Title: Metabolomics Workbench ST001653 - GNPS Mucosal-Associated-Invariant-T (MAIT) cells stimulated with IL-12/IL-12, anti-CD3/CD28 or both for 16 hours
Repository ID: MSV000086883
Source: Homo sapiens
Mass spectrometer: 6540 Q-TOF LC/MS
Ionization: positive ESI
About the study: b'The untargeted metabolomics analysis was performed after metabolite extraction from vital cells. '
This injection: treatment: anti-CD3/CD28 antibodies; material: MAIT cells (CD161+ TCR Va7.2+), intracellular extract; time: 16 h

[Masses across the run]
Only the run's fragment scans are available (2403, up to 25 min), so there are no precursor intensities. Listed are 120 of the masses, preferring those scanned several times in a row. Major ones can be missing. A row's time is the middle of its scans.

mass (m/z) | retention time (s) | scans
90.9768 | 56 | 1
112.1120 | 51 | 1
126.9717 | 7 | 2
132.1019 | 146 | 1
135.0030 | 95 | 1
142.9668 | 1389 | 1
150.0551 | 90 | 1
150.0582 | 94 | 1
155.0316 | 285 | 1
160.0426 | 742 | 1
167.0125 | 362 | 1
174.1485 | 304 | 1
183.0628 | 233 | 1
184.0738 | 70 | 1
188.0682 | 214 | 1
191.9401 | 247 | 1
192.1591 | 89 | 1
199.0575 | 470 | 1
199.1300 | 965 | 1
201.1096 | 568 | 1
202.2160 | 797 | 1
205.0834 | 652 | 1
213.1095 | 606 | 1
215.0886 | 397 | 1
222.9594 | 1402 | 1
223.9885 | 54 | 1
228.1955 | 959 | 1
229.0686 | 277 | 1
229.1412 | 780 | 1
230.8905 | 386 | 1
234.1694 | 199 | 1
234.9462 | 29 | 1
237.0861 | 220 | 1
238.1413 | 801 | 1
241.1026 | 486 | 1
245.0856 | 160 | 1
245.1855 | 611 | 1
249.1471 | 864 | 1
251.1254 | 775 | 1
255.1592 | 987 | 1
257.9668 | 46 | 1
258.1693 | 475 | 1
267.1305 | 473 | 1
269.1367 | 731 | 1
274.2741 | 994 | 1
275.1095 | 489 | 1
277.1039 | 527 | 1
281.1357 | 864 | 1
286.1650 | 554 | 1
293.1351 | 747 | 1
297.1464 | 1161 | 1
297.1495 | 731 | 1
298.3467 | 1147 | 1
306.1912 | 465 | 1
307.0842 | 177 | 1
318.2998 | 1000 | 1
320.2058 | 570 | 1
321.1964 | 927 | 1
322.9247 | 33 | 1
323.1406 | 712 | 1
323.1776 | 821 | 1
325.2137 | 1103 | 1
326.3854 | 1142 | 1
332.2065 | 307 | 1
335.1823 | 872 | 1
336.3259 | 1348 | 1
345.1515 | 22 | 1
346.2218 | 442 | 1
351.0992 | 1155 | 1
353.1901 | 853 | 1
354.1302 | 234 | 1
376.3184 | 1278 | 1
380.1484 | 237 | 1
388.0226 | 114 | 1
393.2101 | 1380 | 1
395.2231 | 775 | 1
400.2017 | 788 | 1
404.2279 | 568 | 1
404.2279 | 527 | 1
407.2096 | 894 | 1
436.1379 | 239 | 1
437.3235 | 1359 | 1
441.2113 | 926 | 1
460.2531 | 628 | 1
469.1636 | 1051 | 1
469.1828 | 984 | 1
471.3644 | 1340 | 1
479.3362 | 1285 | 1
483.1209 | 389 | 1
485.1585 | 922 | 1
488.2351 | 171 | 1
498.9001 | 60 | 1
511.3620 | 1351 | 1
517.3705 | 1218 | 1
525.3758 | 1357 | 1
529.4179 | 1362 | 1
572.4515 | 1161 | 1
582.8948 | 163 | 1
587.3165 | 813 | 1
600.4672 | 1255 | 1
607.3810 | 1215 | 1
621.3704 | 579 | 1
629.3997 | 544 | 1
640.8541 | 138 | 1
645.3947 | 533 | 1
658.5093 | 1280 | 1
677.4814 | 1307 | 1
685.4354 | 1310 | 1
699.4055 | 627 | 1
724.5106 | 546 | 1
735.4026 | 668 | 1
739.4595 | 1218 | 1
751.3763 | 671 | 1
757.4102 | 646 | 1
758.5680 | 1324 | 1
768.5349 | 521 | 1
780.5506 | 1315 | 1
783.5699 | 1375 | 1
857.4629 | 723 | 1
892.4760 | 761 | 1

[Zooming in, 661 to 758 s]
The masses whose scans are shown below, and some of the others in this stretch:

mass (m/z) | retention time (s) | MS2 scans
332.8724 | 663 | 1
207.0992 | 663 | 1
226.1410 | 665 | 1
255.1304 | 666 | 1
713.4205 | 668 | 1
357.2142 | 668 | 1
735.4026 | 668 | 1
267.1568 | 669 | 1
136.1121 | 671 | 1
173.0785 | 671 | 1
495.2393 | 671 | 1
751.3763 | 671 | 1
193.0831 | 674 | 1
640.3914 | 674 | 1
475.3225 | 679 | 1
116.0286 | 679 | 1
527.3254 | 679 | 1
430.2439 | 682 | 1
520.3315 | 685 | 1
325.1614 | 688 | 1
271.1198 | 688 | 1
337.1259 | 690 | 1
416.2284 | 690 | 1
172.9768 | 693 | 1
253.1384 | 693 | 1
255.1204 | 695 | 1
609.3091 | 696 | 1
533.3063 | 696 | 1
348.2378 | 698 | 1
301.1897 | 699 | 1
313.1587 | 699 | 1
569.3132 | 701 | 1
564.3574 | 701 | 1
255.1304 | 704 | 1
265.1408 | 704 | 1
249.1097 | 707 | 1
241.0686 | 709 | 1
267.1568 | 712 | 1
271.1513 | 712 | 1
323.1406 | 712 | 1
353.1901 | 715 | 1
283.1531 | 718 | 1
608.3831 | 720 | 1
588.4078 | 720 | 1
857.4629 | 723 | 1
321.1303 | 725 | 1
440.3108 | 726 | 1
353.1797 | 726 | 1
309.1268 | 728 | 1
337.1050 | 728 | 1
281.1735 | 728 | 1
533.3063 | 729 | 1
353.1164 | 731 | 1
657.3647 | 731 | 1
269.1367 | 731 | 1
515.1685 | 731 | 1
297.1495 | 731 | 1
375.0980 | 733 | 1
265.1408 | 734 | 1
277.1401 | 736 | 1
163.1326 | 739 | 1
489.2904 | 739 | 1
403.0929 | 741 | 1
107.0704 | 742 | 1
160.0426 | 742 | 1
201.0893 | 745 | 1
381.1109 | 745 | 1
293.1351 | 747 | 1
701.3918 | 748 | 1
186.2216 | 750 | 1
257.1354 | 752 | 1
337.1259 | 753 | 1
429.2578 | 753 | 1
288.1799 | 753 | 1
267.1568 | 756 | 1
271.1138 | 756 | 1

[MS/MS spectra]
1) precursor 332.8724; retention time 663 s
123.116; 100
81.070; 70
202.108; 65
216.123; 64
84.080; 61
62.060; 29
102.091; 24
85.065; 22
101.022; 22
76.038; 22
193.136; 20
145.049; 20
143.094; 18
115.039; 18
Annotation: Low-mass fragments fit 123.116 C9H15+, 115.039 C5H7O3+, 84.080 C5H10N+, 81.070 C6H9+, 62.060 C2H8NO+. No confident formula. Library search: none.

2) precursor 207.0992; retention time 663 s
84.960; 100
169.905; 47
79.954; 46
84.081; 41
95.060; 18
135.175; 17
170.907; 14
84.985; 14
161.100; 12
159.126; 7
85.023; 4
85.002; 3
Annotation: Low-mass fragments fit 84.081 C5H10N+. No confident formula. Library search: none.

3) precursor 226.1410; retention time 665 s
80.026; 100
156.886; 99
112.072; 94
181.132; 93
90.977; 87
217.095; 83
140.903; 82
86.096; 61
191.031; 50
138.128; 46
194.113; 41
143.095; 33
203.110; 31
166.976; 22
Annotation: Low-mass fragments fit 86.096 C5H12N+. No confident formula. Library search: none.

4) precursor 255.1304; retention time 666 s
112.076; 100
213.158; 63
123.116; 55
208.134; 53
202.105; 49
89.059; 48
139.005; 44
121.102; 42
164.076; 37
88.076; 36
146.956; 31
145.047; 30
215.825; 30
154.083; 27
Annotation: Low-mass fragments fit 89.059 C4H9O2+, 88.076 C4H10NO+. No confident formula. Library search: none.

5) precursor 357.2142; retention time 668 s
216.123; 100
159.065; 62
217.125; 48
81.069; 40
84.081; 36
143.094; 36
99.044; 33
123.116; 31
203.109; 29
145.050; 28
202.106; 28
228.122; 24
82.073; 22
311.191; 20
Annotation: Low-mass fragments fit 123.116 C9H15+, 84.081 C5H10N+, 81.069 C6H9+. No confident formula. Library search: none.

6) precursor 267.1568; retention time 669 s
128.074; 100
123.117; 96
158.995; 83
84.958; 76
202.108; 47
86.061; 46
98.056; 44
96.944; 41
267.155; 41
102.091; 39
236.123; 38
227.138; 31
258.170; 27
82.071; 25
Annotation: Ion formula probably C13H24NaO4+. This scan alone may not settle the call. Much of the strong signal is not assigned to this ion.

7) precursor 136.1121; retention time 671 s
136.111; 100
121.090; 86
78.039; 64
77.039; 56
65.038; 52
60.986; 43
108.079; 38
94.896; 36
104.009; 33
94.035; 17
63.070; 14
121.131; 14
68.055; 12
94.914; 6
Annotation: Ion formula probably C9H14N+.

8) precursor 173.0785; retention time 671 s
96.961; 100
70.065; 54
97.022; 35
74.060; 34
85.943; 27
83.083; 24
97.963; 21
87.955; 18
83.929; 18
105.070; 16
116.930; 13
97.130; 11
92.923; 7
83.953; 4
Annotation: Low-mass fragments fit 70.065 C4H8N+. No confident formula. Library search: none.

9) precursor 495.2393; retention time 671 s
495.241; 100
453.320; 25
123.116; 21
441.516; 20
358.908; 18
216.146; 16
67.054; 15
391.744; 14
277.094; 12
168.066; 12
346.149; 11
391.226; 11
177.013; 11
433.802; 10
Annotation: Low-mass fragments fit 168.066 C8H10NO3+, 67.054 C5H7+. No confident formula. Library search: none.

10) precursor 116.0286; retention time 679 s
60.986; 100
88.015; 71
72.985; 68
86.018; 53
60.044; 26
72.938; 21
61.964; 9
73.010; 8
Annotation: Neutral losses: CH2O to 86.018. No confident formula. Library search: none.

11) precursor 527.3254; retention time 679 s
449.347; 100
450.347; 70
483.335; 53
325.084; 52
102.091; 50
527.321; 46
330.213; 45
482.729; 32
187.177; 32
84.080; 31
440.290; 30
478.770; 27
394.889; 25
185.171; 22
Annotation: Neutral losses: CO2 to 483.335. Low-mass fragments fit 84.080 C5H10N+. No confident formula. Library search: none.

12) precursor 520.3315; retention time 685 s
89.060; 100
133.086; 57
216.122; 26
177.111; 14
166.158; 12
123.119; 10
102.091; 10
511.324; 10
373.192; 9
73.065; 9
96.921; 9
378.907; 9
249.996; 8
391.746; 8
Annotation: The ion is C22H50NO12+. Confidence 0.96. Likely class: Organooxygen compounds.
Assigned peaks:
- 73.065 = C4H9O+
- 89.060 = C4H9O2+
- 133.086 = C6H13O3+
- 166.158 = C11H20N+
- 216.122 = C10H18NO4+

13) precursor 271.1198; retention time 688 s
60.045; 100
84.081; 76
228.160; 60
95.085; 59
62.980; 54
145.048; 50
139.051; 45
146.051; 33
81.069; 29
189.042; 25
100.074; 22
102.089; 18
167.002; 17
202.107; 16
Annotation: Low-mass fragments fit 95.085 C7H11+, 84.081 C5H10N+, 60.045 C2H6NO+. No confident formula. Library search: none.

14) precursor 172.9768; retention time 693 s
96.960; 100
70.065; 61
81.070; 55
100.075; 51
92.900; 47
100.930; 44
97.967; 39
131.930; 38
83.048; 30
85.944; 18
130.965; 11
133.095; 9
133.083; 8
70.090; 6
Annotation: No confident formula. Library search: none.

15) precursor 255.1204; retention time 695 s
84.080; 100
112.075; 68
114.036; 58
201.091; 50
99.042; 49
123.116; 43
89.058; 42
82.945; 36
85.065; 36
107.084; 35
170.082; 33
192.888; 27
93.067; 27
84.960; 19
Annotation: Neutral losses: C6H10O5 to 93.067. Low-mass fragments fit 123.116 C9H15+, 84.080 C5H10N+. No confident formula. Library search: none.

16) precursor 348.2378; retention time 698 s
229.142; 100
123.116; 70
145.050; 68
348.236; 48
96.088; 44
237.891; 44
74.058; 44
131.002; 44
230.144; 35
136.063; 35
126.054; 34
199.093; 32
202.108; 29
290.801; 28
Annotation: Low-mass fragments fit 123.116 C9H15+. No confident formula. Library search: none.

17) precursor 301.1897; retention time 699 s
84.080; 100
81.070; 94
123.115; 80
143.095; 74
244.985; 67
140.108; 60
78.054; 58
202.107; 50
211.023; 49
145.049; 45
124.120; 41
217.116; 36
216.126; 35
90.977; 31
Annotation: Low-mass fragments fit 140.108 C8H14NO+, 81.070 C6H9+. No confident formula. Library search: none.

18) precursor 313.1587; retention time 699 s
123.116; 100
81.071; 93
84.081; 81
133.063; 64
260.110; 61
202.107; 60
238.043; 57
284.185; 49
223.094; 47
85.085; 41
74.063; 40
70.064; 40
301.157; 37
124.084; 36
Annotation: Low-mass fragments fit 84.081 C5H10N+, 81.071 C6H9+, 70.064 C4H8N+. No confident formula. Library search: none.

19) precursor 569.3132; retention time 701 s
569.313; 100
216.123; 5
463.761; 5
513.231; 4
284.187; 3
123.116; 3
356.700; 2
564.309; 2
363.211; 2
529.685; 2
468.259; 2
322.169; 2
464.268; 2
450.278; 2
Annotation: Ion formula probably C24H50NaO13+. Another ion of the same compound would help confirm this.

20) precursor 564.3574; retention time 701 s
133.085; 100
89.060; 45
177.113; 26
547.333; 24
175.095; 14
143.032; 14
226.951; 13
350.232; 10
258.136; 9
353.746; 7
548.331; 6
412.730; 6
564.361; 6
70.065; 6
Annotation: [M+NH4]+ of C24H50O13, probably dodecaethylene glycol, OCCOCCOCCOCCOCCOCCOCCOCCOCCOCCOCCOCCO. This scan alone may not settle the call. Confidence 0.78.
Assigned peaks:
- 89.060 = C4H9O2+ (*CCOCCO)
- 133.085 = C6H13O3+ (*CCOCCOCCO)
- 547.333 = C24H51O13+
- 564.361 = C24H54NO13+ (precursor)
Possible structures for C24H50O13 [M+NH4]+ (probability):
- dodecaethylene glycol, OCCOCCOCCOCCOCCOCCOCCOCCOCCOCCOCCOCCO: 0.78
- other: 0.22

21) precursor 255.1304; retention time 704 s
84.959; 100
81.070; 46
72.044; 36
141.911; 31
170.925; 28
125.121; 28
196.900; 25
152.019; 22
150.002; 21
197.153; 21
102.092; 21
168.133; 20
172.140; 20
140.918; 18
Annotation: Low-mass fragments fit 102.092 C5H12NO+, 81.070 C6H9+, 72.044 C3H6NO+. No confident formula. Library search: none.

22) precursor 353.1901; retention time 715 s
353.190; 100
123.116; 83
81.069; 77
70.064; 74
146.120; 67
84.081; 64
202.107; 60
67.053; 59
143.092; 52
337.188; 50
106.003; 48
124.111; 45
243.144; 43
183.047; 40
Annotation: Low-mass fragments fit 143.092 C5H11N4O+, 123.116 C9H15+, 84.081 C5H10N+, 81.069 C6H9+, 70.064 C4H8N+, 67.053 C5H7+. No confident formula. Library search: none.

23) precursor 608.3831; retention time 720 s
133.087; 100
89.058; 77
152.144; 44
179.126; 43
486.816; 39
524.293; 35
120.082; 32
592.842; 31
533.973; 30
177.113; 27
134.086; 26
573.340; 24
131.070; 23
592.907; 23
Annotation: Ion formula probably C26H58NO14+.

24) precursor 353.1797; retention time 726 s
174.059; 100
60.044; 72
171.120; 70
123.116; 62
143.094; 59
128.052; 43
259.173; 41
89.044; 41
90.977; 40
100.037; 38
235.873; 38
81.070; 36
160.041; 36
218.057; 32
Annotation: Low-mass fragments fit 123.116 C9H15+, 81.070 C6H9+, 60.044 C2H6NO+. No confident formula. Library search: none.

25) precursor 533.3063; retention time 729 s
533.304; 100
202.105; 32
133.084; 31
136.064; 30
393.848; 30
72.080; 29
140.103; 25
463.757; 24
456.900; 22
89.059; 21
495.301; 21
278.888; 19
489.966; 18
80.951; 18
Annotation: Low-mass fragments fit 89.059 C4H9O2+, 72.080 C4H10N+. No confident formula. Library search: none.

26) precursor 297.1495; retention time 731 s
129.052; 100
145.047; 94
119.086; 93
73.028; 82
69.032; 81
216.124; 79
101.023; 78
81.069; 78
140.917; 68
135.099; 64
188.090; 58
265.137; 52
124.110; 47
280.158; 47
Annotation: Low-mass fragments fit 119.086 C9H11+, 101.023 C4H5O3+, 81.069 C6H9+, 73.028 C3H5O2+. No confident formula. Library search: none.

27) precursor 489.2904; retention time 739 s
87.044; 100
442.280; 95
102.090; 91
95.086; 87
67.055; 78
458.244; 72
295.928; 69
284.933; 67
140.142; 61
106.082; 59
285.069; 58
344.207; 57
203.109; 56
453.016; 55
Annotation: Low-mass fragments fit 95.086 C7H11+, 87.044 C4H7O2+, 67.055 C5H7+. No confident formula. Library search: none.

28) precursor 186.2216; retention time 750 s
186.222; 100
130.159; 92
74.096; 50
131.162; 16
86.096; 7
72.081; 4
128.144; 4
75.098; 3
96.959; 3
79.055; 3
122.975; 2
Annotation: The ion is C12H28N+. Confidence 0.99. Likely class: Organonitrogen compounds.
Assigned peaks:
- 72.081 = C4H10N+
- 74.096 = C4H12N+
- 86.096 = C5H12N+
- 128.144 = C8H18N+
- 130.159 = C8H20N+
- 186.222 = C12H28N+ (precursor)

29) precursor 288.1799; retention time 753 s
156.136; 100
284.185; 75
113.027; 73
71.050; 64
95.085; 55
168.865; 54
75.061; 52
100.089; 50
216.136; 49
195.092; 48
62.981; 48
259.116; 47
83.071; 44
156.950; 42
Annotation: Low-mass fragments fit 95.085 C7H11+, 71.050 C4H7O+. No confident formula. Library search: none.

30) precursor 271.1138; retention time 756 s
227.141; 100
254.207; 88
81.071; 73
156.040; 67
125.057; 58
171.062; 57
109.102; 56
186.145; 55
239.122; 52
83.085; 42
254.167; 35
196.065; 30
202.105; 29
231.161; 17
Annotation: Neutral losses: C6H10O4 to 125.057. Low-mass fragments fit 81.071 C6H9+. No confident formula. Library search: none.

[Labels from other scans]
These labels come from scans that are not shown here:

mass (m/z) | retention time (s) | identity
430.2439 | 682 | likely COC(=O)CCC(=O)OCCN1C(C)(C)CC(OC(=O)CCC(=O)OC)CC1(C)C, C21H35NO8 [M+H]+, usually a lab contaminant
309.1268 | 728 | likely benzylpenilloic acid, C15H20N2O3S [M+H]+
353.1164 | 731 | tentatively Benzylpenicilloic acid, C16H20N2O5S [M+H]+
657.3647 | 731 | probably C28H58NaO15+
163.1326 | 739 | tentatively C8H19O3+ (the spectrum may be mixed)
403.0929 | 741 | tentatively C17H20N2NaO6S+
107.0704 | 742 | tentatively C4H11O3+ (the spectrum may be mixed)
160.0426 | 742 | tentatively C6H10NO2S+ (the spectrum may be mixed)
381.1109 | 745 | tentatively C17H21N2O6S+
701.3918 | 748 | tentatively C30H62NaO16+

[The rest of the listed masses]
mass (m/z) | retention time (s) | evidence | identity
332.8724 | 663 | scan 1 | unassigned
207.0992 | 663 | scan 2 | unassigned
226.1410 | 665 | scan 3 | unassigned
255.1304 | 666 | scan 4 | unassigned
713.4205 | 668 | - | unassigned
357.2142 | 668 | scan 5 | unassigned
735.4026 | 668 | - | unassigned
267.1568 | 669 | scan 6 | tentatively C13H24NaO4+ (the spectrum may be mixed)
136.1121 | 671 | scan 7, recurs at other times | tentatively C9H14N+ (perhaps background, or a peak's tail)
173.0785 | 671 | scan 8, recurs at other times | unassigned (perhaps background, or a peak's tail)
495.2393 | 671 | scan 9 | unassigned
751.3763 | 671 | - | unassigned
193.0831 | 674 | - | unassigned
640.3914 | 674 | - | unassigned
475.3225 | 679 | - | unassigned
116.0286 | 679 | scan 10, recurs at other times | unassigned (perhaps background, or a peak's tail)
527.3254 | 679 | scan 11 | unassigned
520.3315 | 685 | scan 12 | C22H50NO12+
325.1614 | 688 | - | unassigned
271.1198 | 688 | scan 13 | unassigned
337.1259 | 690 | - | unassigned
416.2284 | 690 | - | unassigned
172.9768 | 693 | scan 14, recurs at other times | unassigned (perhaps background, or a peak's tail)
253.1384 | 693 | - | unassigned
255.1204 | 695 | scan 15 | unassigned
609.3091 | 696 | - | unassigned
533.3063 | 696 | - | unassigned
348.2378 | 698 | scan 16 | unassigned
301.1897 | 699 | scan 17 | unassigned
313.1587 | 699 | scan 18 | unassigned
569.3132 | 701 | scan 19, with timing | probably [M+Na]+ of the molecule that gives 564.3574 (likely dodecaethylene glycol), usually a lab contaminant
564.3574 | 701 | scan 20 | likely dodecaethylene glycol, C24H50O13 [M+NH4]+, usually a lab contaminant
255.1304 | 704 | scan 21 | unassigned
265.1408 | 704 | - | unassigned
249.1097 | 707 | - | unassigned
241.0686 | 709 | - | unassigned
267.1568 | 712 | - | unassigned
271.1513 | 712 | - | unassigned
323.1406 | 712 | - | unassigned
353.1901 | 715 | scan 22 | unassigned
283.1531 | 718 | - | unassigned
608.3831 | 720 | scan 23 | tentatively C26H58NO14+
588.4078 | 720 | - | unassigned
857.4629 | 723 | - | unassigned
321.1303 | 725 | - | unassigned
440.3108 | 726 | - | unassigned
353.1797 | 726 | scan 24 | unassigned
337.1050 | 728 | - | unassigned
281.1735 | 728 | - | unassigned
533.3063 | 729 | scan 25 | unassigned
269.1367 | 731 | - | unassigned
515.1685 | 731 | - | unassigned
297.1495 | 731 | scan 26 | unassigned
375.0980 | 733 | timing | probably [M+Na]+ of the molecule that gives 353.1164 (tentatively Benzylpenicilloic acid)
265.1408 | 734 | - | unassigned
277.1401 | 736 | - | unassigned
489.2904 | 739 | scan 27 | unassigned
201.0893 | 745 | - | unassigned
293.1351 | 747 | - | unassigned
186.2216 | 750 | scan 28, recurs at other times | C12H28N+ (perhaps background, or a peak's tail)
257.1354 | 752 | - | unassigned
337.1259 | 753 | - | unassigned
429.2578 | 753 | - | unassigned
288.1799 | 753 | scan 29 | unassigned
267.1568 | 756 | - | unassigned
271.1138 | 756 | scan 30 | unassigned

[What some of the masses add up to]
- At 701 s, 2 masses probably come from one molecule, likely dodecaethylene glycol (C24H50O13), usually a lab contaminant: 564.3574 [M+NH4]+ and 569.3132 [M+Na]+.
- At 731 s, 2 masses probably come from one molecule, tentatively Benzylpenicilloic acid (C16H20N2O5S): 353.1164 [M+H]+ and 375.0980 [M+Na]+.